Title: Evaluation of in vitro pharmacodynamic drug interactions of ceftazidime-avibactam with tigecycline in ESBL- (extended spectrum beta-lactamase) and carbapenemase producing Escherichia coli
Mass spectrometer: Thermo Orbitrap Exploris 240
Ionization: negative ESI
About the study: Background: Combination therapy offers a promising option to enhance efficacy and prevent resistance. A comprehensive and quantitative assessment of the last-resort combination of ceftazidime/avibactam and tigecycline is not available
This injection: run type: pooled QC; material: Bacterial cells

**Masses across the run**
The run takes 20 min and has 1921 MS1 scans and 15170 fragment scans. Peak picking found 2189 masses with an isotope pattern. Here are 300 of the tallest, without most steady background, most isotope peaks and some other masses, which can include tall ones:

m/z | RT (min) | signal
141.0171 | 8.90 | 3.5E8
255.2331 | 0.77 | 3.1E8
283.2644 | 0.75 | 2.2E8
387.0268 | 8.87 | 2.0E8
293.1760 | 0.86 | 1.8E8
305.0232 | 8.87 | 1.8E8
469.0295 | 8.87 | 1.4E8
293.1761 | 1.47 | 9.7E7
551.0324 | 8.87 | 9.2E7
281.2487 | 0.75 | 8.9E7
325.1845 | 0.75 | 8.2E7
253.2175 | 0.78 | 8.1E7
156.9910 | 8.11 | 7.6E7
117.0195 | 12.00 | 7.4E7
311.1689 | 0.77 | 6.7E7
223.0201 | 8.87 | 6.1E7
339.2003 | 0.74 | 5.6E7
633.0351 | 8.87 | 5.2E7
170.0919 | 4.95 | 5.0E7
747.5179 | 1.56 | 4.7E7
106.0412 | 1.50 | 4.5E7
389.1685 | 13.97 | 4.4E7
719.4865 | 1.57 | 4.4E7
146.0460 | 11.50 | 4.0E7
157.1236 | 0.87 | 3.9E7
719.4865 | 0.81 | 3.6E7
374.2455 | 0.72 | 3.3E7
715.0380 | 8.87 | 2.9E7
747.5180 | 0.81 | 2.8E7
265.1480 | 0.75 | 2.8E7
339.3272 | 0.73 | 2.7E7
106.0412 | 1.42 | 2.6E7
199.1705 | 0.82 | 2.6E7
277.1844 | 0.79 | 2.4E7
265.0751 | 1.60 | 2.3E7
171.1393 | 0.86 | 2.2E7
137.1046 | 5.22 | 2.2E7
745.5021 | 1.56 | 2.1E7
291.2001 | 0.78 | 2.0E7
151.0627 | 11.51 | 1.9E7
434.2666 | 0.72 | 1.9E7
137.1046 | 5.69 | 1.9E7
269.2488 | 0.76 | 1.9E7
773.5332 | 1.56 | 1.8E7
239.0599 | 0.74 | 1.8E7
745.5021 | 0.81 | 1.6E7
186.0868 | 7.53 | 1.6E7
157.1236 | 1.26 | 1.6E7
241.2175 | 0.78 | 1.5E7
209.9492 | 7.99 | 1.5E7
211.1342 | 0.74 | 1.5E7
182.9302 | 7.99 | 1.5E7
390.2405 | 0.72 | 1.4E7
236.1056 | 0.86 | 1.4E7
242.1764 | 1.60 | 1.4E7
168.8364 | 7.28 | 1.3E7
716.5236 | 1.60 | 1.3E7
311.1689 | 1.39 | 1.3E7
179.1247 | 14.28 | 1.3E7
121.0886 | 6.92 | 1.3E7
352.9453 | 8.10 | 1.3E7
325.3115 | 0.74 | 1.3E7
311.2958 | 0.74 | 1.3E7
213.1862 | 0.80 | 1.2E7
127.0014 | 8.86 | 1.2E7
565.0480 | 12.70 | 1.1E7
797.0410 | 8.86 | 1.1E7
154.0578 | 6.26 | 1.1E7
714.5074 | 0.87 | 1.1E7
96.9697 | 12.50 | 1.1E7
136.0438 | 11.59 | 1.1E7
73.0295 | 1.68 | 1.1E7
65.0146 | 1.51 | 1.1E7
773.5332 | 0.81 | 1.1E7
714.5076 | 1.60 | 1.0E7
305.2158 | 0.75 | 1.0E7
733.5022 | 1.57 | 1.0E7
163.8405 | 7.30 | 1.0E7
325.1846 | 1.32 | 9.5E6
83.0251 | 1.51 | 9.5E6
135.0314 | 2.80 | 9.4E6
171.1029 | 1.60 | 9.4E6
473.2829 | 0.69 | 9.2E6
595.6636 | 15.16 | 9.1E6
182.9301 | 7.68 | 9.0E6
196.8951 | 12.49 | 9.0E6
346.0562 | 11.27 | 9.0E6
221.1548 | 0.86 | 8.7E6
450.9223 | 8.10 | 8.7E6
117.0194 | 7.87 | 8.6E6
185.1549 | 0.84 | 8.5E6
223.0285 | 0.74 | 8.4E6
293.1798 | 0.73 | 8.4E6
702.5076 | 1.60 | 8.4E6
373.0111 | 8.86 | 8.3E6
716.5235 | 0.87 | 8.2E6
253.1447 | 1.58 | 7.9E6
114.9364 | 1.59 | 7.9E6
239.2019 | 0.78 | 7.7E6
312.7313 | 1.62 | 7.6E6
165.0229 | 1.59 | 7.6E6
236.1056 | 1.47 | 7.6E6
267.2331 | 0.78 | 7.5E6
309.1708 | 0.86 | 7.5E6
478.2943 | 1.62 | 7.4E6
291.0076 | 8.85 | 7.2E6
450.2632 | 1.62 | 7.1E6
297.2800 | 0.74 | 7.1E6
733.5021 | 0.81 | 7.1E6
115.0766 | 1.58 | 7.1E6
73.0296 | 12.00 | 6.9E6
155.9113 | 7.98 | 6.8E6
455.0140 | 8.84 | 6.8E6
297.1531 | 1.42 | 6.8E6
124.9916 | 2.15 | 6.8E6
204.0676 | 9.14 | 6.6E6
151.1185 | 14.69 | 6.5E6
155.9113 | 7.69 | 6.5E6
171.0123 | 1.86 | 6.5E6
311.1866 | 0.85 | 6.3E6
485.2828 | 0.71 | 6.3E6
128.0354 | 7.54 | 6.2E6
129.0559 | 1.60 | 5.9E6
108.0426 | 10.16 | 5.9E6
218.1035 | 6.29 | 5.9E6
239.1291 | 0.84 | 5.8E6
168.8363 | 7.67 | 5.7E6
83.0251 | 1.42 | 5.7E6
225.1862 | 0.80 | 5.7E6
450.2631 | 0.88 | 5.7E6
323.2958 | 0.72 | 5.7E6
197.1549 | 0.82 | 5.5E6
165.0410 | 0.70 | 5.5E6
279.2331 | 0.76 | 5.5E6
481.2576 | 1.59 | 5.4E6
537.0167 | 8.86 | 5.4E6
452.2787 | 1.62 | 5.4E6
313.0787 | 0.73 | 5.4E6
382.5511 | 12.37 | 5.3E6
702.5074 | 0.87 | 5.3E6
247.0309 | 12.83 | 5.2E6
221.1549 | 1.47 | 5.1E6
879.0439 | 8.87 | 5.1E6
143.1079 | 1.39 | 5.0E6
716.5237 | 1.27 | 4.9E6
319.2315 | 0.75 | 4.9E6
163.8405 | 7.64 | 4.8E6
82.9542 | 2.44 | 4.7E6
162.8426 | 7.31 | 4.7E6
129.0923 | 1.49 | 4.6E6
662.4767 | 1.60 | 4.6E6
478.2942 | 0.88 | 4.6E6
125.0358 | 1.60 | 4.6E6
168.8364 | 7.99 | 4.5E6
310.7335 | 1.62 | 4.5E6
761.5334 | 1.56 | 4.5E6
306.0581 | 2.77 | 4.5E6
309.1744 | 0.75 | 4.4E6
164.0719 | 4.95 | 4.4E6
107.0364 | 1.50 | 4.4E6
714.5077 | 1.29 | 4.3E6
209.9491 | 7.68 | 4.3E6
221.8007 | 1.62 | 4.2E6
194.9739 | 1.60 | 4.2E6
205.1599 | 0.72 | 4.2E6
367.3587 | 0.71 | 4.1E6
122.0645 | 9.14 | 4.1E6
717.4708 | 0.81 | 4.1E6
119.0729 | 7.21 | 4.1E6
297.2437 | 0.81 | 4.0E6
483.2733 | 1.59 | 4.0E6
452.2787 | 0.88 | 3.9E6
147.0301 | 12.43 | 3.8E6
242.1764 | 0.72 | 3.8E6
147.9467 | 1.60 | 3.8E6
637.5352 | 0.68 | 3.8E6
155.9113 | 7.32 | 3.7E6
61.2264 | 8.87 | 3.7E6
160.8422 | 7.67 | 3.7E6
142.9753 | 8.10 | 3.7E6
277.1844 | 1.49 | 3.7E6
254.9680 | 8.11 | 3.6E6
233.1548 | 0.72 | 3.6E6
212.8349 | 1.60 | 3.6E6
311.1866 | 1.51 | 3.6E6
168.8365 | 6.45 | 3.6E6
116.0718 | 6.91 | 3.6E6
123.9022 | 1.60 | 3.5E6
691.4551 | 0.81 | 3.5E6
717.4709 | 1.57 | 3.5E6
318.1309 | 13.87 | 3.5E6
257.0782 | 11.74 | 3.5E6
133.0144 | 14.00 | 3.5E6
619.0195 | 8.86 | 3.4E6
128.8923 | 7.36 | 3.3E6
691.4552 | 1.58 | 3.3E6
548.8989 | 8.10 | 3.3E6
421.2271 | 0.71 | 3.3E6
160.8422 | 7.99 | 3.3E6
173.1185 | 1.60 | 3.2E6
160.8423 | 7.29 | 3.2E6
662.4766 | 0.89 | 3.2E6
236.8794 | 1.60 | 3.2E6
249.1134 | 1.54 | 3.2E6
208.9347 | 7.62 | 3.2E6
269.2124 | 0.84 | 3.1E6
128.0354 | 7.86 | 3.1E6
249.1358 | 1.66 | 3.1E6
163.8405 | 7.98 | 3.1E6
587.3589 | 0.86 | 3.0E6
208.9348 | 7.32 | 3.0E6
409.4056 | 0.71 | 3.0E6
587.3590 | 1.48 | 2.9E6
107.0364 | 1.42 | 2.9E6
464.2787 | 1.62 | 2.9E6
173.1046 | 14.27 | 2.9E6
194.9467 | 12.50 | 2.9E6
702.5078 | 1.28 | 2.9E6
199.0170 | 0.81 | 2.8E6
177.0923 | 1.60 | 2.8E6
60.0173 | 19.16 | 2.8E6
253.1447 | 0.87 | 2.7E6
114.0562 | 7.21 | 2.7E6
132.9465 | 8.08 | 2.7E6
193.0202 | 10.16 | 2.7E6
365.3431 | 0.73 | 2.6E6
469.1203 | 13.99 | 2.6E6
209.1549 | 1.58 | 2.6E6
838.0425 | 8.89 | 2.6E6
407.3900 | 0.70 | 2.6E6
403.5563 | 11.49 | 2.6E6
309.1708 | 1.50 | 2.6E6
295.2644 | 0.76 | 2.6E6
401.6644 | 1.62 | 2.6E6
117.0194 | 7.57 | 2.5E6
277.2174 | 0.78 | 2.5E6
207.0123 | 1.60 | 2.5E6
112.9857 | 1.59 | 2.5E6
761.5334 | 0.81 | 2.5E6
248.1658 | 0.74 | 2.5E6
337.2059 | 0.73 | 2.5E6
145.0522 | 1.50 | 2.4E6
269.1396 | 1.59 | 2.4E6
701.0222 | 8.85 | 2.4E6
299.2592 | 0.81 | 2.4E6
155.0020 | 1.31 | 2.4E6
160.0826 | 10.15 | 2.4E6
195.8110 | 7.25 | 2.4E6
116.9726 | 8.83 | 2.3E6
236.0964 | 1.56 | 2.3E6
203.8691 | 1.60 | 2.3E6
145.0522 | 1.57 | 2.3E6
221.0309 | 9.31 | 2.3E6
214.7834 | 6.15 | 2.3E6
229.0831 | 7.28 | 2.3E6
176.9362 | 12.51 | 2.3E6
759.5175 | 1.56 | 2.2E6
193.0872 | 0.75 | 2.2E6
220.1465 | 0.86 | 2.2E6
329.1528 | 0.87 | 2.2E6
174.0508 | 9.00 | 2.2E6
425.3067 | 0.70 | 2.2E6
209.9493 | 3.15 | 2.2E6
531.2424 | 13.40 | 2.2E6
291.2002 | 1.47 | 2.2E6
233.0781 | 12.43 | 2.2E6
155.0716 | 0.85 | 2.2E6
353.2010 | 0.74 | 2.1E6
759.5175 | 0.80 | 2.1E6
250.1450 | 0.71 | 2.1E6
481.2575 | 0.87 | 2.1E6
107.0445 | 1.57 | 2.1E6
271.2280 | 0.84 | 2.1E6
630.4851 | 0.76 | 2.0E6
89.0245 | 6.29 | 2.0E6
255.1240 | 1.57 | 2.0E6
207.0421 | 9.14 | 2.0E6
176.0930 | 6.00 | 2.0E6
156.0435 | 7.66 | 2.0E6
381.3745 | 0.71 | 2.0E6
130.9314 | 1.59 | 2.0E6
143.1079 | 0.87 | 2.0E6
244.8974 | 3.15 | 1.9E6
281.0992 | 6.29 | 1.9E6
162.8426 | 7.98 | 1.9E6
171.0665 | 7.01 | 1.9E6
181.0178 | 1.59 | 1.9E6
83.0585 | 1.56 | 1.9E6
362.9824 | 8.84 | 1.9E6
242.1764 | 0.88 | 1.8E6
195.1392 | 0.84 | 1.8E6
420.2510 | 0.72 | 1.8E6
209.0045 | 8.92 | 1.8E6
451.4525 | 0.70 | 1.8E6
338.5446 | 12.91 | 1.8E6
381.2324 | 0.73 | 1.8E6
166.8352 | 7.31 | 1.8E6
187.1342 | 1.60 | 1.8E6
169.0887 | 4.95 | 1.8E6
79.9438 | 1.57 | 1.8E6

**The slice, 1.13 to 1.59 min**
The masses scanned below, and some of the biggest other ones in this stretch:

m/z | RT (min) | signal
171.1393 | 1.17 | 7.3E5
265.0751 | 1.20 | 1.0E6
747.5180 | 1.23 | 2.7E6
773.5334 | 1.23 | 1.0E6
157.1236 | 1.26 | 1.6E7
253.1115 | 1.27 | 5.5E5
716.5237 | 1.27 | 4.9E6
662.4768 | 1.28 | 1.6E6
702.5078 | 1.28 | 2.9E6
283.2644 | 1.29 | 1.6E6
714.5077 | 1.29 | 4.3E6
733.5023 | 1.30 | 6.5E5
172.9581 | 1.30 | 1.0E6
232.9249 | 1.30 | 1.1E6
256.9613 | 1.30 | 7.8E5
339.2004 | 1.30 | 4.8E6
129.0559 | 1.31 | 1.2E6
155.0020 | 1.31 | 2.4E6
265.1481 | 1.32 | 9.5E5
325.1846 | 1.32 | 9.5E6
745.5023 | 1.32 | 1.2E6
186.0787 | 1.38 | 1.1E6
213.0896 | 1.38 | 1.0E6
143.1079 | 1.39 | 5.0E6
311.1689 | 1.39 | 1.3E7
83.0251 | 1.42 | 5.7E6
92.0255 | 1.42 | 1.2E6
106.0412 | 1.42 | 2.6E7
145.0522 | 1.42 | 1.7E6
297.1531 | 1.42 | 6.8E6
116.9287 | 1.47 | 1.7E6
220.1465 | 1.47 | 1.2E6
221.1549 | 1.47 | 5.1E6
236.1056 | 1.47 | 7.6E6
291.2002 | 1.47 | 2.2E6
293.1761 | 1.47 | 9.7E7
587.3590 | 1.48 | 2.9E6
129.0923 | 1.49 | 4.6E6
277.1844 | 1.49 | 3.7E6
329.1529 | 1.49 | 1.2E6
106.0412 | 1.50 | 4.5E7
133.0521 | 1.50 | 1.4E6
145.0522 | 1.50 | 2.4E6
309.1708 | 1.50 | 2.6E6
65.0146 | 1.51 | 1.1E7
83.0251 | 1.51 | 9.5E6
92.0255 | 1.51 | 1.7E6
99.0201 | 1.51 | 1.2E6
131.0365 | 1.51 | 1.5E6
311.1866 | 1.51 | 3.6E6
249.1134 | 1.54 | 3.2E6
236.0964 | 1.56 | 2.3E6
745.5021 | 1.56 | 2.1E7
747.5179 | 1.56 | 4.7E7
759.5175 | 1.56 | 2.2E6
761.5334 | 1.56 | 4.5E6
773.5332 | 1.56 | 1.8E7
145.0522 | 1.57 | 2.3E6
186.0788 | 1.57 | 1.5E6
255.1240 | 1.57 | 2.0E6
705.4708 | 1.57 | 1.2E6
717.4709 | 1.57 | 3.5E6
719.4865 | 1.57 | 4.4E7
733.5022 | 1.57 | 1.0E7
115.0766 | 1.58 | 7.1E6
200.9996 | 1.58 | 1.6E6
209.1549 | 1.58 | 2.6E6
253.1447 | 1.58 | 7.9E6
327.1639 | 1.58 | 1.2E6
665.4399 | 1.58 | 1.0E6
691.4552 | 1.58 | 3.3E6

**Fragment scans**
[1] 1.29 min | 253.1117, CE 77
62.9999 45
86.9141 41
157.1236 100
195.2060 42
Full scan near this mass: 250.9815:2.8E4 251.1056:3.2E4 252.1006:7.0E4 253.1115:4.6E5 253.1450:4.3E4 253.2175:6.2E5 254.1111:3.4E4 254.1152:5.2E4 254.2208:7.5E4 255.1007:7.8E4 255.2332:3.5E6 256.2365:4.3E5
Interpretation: Tentative composition C10H21O5S-. The spectrum may be mixed.

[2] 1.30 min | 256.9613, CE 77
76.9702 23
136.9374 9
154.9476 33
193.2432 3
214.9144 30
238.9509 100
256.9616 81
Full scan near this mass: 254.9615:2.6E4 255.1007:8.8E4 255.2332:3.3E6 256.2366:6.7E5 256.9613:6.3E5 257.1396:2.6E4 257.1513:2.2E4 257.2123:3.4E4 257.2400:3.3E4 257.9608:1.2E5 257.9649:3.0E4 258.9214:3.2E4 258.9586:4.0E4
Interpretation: Likely inorganic or metal-containing ion. Estimated probability 0.80.

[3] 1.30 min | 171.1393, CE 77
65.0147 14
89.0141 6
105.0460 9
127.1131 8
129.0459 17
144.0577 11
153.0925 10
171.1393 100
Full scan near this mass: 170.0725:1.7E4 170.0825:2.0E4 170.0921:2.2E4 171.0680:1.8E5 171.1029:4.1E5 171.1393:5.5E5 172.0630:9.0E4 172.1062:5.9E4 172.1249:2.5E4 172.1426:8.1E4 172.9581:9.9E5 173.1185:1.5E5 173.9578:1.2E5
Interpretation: C10H19O2-; most likely C10H20O2 as [M-H]-. No structure assigned. The spectrum may be mixed.

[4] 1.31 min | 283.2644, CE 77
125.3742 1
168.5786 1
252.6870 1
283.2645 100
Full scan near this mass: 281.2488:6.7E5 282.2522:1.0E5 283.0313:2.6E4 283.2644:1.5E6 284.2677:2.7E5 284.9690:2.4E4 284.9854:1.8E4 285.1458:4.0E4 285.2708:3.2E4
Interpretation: Ion formula C18H35O2-; adduct and structure open. A better scan would help confirm this.

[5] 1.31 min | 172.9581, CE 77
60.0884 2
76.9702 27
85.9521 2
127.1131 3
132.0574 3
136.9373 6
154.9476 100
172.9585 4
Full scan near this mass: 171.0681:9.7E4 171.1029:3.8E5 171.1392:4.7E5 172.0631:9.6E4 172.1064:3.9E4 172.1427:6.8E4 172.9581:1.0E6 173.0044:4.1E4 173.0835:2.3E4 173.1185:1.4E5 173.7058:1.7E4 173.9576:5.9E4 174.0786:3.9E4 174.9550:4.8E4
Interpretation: Tentative composition C2H5O5S2-. A better scan would help confirm this. Estimated probability 0.75.
Annotated peaks: m/z 172.9585 C2H5O5S2- precursor | m/z 154.9476 C2H3O4S2- | m/z 136.9373 C2HO3S2- | m/z 76.9702 CHO2S-

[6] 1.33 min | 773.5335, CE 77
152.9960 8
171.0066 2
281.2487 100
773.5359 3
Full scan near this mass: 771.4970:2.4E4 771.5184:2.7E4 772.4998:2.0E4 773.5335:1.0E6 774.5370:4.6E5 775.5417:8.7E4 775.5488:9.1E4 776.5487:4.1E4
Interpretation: The fragments point to phosphatidylglycerol (or its isomer BMP): PG 18:1_18:1, C42H79O10P, [M-H]-.
Annotated peaks: m/z 773.5359 C42H78O10P- precursor | m/z 281.2487 C18H33O2- | m/z 152.9960 C3H6O5P-

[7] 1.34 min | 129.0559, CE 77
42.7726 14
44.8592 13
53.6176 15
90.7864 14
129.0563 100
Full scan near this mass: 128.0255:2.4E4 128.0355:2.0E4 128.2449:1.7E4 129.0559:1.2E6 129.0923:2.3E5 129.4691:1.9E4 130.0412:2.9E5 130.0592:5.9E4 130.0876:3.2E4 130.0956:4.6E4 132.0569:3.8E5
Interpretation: Ion formula C6H9O3-; adduct and structure open. A better scan would help confirm this.

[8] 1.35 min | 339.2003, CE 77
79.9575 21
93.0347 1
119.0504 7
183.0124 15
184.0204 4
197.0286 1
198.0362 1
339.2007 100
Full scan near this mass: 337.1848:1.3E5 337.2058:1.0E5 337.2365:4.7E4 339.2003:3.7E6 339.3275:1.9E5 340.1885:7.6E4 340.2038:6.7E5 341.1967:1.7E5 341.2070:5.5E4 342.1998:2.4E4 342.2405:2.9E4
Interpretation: Likely calcium adduct ion: CaC13H35N2O3S-. Estimated probability 0.50.

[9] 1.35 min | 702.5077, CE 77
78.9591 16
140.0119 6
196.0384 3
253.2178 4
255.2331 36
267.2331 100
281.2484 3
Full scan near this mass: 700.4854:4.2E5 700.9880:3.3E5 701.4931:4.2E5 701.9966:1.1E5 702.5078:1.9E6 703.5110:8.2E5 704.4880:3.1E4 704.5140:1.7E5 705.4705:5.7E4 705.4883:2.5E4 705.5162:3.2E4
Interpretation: The fragments point to phosphatidylethanolamine: PE 16:0_17:1, C38H74NO8P, [M-H]-.
Annotated peaks: m/z 267.2331 C17H31O2- | m/z 255.2331 C16H31O2- | m/z 253.2178 C16H29O2- | m/z 140.0119 C2H7NO4P- | m/z 78.9591 O3P-

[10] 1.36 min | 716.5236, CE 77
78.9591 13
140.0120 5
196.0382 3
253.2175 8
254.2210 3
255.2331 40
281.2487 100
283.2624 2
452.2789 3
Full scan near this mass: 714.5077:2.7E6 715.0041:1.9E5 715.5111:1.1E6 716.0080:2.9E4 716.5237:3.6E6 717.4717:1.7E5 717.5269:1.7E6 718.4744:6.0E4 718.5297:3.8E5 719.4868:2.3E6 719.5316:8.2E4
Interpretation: The fragments point to phosphatidylethanolamine: PE 16:0_18:1, C39H76NO8P, [M-H]-.
Annotated peaks: m/z 281.2487 C18H33O2- | m/z 255.2331 C16H31O2- | m/z 253.2175 C16H29O2- | m/z 140.0120 C2H7NO4P- | m/z 78.9591 O3P-

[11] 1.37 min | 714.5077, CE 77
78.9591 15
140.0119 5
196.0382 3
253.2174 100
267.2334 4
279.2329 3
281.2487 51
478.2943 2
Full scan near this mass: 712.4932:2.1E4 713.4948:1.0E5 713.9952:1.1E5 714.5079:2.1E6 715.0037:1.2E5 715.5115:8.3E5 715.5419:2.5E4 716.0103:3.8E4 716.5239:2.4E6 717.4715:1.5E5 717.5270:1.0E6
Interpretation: Fragments are those of a phosphatidylethanolamine. Mass fits PE 16:1_18:1, C39H74NO8P, as [M-H]-. Double-bond positions are not determined.
Annotated peaks: m/z 281.2487 C18H33O2- | m/z 267.2334 C17H31O2- | m/z 253.2174 C16H29O2- | m/z 140.0119 C2H7NO4P- | m/z 78.9591 O3P-

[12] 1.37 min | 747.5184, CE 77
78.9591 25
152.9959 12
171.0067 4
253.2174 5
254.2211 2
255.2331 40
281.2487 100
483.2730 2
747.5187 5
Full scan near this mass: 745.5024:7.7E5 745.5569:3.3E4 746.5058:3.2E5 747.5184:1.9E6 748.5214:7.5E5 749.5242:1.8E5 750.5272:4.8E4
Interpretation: phosphatidylglycerol (or its isomer BMP); PG 16:0_18:1; C40H77O10P; [M-H]-. Chain lengths come from the fragments; sn-positions and double-bond positions are open.
Annotated peaks: m/z 747.5187 C40H76O10P- precursor | m/z 281.2487 C18H33O2- | m/z 255.2331 C16H31O2- | m/z 253.2174 C16H29O2- | m/z 152.9959 C3H6O5P- | m/z 78.9591 O3P-

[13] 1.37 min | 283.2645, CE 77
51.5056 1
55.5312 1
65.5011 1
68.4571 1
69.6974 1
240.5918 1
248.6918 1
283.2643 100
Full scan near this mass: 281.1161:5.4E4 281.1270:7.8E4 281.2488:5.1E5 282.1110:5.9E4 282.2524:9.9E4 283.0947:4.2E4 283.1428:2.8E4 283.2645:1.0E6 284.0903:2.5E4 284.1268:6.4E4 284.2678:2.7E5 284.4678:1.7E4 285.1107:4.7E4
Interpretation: Tentative composition C18H35O2-. A better scan would help confirm this.

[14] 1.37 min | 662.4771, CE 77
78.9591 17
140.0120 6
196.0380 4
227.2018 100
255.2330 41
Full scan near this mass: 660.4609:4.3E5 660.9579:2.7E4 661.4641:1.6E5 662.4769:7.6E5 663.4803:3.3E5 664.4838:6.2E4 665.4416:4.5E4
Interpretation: Lipid: PE 14:0_16:0 (C35H70NO8P, [M-H]-).
Annotated peaks: m/z 255.2330 C16H31O2- | m/z 227.2018 C14H27O2- | m/z 140.0120 C2H7NO4P- | m/z 78.9591 O3P-

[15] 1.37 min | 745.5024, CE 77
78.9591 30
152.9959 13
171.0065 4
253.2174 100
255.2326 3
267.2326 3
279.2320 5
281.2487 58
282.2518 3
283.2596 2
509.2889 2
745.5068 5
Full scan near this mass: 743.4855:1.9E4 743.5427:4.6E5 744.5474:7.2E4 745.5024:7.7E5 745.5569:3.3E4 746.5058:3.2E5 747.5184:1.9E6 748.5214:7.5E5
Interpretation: The fragments point to phosphatidylglycerol (or its isomer BMP): PG 16:1_18:1, C40H75O10P, [M-H]-. Double-bond positions are not determined.
Annotated peaks: m/z 745.5068 C40H74O10P- precursor | m/z 281.2487 C18H33O2- | m/z 253.2174 C16H29O2- | m/z 171.0065 C3H8O6P- | m/z 152.9959 C3H6O5P- | m/z 78.9591 O3P-

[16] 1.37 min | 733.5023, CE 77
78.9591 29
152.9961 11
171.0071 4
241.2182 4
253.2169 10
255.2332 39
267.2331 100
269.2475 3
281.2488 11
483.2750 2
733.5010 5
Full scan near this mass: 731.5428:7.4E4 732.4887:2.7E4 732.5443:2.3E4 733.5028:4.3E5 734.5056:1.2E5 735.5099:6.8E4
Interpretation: Level 3: PG 16:0_17:1 | C39H75O10P | [M-H]-.
Annotated peaks: m/z 733.5010 C39H74O10P- precursor | m/z 281.2488 C18H33O2- | m/z 267.2331 C17H31O2- | m/z 255.2332 C16H31O2- | m/z 253.2169 C16H29O2- | m/z 152.9961 C3H6O5P- | m/z 78.9591 O3P-

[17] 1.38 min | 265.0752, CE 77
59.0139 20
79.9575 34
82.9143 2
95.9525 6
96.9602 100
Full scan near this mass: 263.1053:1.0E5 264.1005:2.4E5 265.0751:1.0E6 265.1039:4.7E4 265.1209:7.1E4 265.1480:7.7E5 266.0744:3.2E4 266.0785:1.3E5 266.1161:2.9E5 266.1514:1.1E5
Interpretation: Tentative composition C10H17O6S-. Estimated probability 0.72.
Annotated peaks: m/z 96.9602 HO4S- | m/z 59.0139 C2H3O2-

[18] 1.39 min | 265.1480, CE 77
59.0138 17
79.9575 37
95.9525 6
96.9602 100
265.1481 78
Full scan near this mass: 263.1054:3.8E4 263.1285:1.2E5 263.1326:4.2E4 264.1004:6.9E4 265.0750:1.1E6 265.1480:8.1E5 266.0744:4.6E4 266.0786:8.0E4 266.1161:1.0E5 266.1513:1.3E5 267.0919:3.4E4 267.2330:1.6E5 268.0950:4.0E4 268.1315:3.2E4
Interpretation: Dodecyl sulfate, CCCCCCCCCCCCOS(=O)(=O)O or a close isomer (C12H26O4S, [M-H]-). Estimated probability 0.91. Class: Organic sulfuric acids and derivatives.
Annotated peaks: m/z 265.1481 C12H25O4S- precursor | m/z 96.9602 HO4S- | m/z 59.0138 C2H3O2-

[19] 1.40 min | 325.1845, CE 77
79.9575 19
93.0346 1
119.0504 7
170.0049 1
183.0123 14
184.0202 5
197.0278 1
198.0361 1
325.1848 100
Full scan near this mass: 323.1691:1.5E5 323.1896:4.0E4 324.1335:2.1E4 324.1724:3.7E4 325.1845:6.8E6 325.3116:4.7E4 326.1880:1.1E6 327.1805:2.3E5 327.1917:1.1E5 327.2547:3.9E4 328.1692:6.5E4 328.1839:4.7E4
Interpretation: C18H29O3S-; most likely C18H30O3S as [M-H]-. No structure assigned. Estimated probability 0.99. Class: Benzene and substituted derivatives.
Ranked candidates for C18H30O3S [M-H]-: 4-dodecan-3-ylbenzenesulfonic acid, CCCCCCCCCC(CC)c1ccc(S(=O)(=O)O)cc1, p=0.14 | 2-dodecan-3-ylbenzenesulfonic acid, CCCCCCCCCC(CC)c1ccccc1S(=O)(=O)O, p=0.05 | 4-dodecan-2-ylbenzenesulfonic acid, CCCCCCCCCCC(C)c1ccc(S(=O)(=O)O)cc1, p=0.05 | something else, p=0.76
Annotated peaks: m/z 325.1848 C18H29O3S- precursor | m/z 197.0278 C9H9O3S- | m/z 184.0202 C8H8O3S-• | m/z 183.0123 C8H7O3S- | m/z 119.0504 C8H7O-

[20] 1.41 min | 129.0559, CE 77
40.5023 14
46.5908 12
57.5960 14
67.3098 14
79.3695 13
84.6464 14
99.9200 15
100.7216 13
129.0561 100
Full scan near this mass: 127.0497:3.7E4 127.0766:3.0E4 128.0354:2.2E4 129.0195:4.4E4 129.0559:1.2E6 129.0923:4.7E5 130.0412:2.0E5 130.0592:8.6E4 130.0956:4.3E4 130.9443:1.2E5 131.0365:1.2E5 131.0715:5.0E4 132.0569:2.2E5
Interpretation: Ion formula C6H9O3-; adduct and structure open. A better scan would help confirm this.

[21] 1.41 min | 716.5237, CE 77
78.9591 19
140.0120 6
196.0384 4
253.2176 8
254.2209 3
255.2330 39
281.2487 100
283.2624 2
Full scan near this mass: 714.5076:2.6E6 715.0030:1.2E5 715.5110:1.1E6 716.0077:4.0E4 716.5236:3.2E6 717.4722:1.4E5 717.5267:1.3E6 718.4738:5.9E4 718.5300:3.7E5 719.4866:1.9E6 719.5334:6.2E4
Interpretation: The fragments point to phosphatidylethanolamine: PE 16:0_18:1, C39H76NO8P, [M-H]-.
Annotated peaks: m/z 281.2487 C18H33O2- | m/z 255.2330 C16H31O2- | m/z 253.2176 C16H29O2- | m/z 140.0120 C2H7NO4P- | m/z 78.9591 O3P-

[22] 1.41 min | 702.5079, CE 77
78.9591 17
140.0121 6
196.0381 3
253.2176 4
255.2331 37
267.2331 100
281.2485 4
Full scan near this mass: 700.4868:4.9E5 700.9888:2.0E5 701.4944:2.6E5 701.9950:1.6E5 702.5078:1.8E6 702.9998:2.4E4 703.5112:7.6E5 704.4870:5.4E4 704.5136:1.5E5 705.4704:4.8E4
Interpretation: Fragments are those of a phosphatidylethanolamine. Mass fits PE 16:0_17:1, C38H74NO8P, as [M-H]-.
Annotated peaks: m/z 267.2331 C17H31O2- | m/z 255.2331 C16H31O2- | m/z 253.2176 C16H29O2- | m/z 140.0121 C2H7NO4P- | m/z 78.9591 O3P-

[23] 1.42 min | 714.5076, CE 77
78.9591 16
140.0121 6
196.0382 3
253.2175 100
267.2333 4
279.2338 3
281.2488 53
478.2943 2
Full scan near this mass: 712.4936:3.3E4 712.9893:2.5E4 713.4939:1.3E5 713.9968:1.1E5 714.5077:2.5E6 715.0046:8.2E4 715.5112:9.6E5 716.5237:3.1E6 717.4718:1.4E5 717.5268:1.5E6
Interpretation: phosphatidylethanolamine; PE 16:1_18:1; C39H74NO8P; [M-H]-.
Annotated peaks: m/z 281.2488 C18H33O2- | m/z 267.2333 C17H31O2- | m/z 253.2175 C16H29O2- | m/z 140.0121 C2H7NO4P- | m/z 78.9591 O3P-

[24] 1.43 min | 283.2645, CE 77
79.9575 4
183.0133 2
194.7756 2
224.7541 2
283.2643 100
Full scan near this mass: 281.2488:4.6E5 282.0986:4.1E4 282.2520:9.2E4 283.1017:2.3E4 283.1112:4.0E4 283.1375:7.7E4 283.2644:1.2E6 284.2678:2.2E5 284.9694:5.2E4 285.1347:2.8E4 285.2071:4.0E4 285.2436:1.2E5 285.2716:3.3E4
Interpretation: Ion formula C18H35O2-; adduct and structure open.

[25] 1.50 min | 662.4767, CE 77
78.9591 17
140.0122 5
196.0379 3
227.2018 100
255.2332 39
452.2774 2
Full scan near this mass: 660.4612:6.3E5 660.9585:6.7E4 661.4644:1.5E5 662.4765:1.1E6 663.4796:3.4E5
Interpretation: Level 3: PE 14:0_16:0 | C35H70NO8P | [M-H]-.
Annotated peaks: m/z 255.2332 C16H31O2- | m/z 227.2018 C14H27O2- | m/z 140.0122 C2H7NO4P- | m/z 78.9591 O3P-

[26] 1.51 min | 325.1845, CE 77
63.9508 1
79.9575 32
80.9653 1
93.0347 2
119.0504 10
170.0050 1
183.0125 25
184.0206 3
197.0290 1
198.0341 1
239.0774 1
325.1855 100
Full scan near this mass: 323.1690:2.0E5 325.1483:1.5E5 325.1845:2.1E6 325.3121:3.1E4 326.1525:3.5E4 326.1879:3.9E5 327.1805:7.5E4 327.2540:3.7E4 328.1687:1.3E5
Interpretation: C18H29O3S-; most likely C18H30O3S as [M-H]-. No structure assigned. Estimated probability 0.99. Class: Benzene and substituted derivatives.
Ranked candidates for C18H30O3S [M-H]-: 4-dodecan-3-ylbenzenesulfonic acid, CCCCCCCCCC(CC)c1ccc(S(=O)(=O)O)cc1, p=0.14 | 2-dodecan-3-ylbenzenesulfonic acid, CCCCCCCCCC(CC)c1ccccc1S(=O)(=O)O, p=0.05 | 4-dodecan-2-ylbenzenesulfonic acid, CCCCCCCCCCC(C)c1ccc(S(=O)(=O)O)cc1, p=0.05 | something else, p=0.76
Annotated peaks: m/z 325.1855 C18H29O3S- precursor | m/z 184.0206 C8H8O3S-• | m/z 183.0125 C8H7O3S- | m/z 119.0504 C8H7O- | m/z 93.0347 C6H5O-

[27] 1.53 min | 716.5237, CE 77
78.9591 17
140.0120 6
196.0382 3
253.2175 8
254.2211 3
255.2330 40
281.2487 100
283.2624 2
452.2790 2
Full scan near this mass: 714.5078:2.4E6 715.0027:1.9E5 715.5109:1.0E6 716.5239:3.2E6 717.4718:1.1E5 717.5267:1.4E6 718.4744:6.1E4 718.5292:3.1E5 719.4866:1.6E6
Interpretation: Lipid: PE 16:0_18:1 (C39H76NO8P, [M-H]-).
Annotated peaks: m/z 281.2487 C18H33O2- | m/z 255.2330 C16H31O2- | m/z 253.2175 C16H29O2- | m/z 140.0120 C2H7NO4P- | m/z 78.9591 O3P-

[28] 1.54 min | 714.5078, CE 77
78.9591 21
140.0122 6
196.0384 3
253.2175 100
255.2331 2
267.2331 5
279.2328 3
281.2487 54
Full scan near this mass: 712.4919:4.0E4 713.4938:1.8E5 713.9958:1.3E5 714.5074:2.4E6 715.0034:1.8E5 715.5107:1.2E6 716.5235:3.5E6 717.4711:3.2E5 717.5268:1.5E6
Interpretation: phosphatidylethanolamine; PE 16:1_18:1; C39H74NO8P; [M-H]-.
Annotated peaks: m/z 281.2487 C18H33O2- | m/z 267.2331 C17H31O2- | m/z 253.2175 C16H29O2- | m/z 140.0122 C2H7NO4P- | m/z 78.9591 O3P-

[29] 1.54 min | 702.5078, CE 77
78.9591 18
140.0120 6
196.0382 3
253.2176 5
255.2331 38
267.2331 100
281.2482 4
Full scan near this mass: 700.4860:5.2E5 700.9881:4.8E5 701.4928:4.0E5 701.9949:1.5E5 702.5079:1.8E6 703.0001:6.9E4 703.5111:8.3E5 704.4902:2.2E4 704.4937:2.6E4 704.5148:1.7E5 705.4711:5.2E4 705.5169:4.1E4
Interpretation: PE 16:0_17:1, C38H74NO8P, [M-H]-; phosphatidylethanolamine by its class-specific fragments.
Annotated peaks: m/z 281.2482 C18H33O2- | m/z 267.2331 C17H31O2- | m/z 255.2331 C16H31O2- | m/z 253.2176 C16H29O2- | m/z 140.0120 C2H7NO4P- | m/z 78.9591 O3P-

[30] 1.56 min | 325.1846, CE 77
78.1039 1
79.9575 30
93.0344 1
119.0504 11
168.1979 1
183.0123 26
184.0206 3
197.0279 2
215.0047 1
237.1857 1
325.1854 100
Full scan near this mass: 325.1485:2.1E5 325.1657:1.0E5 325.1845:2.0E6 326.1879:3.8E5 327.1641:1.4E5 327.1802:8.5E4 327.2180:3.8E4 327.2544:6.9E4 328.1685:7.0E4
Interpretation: C18H29O3S-; most likely C18H30O3S as [M-H]-. No structure assigned. Estimated probability 0.99. Class: Benzene and substituted derivatives.
Ranked candidates for C18H30O3S [M-H]-: 4-dodecan-3-ylbenzenesulfonic acid, CCCCCCCCCC(CC)c1ccc(S(=O)(=O)O)cc1, p=0.14 | 2-dodecan-3-ylbenzenesulfonic acid, CCCCCCCCCC(CC)c1ccccc1S(=O)(=O)O, p=0.05 | 4-dodecan-2-ylbenzenesulfonic acid, CCCCCCCCCCC(C)c1ccc(S(=O)(=O)O)cc1, p=0.05 | something else, p=0.76
Annotated peaks: m/z 325.1854 C18H29O3S- precursor | m/z 237.1857 C15H25O2- | m/z 197.0279 C9H9O3S- | m/z 183.0123 C8H7O3S- | m/z 119.0504 C8H7O-

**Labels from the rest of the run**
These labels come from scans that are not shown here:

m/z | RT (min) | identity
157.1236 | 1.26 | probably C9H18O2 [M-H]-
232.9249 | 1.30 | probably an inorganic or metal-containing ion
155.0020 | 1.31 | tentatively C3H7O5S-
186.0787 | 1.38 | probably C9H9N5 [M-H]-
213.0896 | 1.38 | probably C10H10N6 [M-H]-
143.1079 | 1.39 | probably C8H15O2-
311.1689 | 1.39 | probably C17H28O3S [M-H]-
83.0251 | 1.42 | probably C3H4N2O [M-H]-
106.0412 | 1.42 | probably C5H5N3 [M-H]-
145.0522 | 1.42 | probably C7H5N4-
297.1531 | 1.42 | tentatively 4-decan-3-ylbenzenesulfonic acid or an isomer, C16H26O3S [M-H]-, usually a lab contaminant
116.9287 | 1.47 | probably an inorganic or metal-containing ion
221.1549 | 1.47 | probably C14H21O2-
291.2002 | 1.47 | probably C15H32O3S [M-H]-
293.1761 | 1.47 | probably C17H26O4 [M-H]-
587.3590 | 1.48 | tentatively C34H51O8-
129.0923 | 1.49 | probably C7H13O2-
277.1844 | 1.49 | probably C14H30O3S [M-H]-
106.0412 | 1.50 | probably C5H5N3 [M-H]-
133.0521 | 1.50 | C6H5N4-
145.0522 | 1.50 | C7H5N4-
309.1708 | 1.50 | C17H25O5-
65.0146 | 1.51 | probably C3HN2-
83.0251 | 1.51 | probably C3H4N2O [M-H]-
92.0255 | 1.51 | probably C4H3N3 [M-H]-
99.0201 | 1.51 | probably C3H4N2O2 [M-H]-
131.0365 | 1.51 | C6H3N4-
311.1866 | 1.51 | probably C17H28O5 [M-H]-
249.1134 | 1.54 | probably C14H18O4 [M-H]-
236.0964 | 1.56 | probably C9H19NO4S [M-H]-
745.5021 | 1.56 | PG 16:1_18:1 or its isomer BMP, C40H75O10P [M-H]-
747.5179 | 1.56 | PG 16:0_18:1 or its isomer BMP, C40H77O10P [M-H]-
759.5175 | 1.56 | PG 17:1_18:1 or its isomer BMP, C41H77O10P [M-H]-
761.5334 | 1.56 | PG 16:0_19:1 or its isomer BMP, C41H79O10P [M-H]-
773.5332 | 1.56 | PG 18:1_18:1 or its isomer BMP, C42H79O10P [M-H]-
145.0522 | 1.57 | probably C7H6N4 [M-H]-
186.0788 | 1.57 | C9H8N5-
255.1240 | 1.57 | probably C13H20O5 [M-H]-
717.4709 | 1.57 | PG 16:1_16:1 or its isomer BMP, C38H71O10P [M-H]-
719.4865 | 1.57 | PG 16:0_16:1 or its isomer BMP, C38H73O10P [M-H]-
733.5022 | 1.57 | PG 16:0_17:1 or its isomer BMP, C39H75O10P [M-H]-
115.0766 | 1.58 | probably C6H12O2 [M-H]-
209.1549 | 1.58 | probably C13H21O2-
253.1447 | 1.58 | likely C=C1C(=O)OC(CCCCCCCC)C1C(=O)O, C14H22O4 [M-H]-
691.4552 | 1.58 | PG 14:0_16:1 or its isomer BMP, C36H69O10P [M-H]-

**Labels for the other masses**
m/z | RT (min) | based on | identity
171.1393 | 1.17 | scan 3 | probably C10H20O2 [M-H]- (the spectrum may be mixed)
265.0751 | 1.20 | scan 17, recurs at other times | tentatively C10H17O6S- (perhaps background, or a peak's tail)
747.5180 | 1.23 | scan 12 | PG 16:0_18:1 or its isomer BMP, C40H77O10P [M-H]-
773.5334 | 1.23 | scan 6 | PG 18:1_18:1 or its isomer BMP, C42H79O10P [M-H]-
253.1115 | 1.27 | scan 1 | tentatively C10H21O5S- (the spectrum may be mixed)
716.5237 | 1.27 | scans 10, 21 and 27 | PE 16:0_18:1, C39H76NO8P [M-H]-
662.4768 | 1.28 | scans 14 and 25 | PE 14:0_16:0, C35H70NO8P [M-H]-
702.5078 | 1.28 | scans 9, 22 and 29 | PE 16:0_17:1, C38H74NO8P [M-H]-
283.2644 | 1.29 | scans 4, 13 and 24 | probably C18H35O2-
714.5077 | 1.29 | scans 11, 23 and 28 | PE 16:1_18:1, C39H74NO8P [M-H]-
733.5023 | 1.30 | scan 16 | PG 16:0_17:1 or its isomer BMP, C39H75O10P [M-H]-
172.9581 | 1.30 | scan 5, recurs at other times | tentatively C2H5O5S2- (perhaps background, or a peak's tail)
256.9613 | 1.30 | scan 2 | probably an inorganic or metal-containing ion
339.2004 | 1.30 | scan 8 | probably a calcium adduct ion
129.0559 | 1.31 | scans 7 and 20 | probably C6H9O3-
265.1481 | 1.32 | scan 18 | Dodecyl sulfate or an isomer, C12H26O4S [M-H]-, usually a lab contaminant
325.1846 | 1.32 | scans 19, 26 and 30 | probably C18H30O3S [M-H]-
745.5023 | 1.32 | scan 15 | PG 16:1_18:1 or its isomer BMP, C40H75O10P [M-H]-
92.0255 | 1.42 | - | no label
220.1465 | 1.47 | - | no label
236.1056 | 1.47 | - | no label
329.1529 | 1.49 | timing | probably [M+Cl]- of the molecule that gives 293.1761 (C17H26O4)
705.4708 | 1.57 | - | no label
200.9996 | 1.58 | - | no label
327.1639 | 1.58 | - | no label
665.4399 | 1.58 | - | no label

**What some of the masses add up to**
- At 1.47 min, 2 masses probably come from one molecule, C17H26O4: 293.1761 [M-H]- and 329.1529 [M+Cl]-.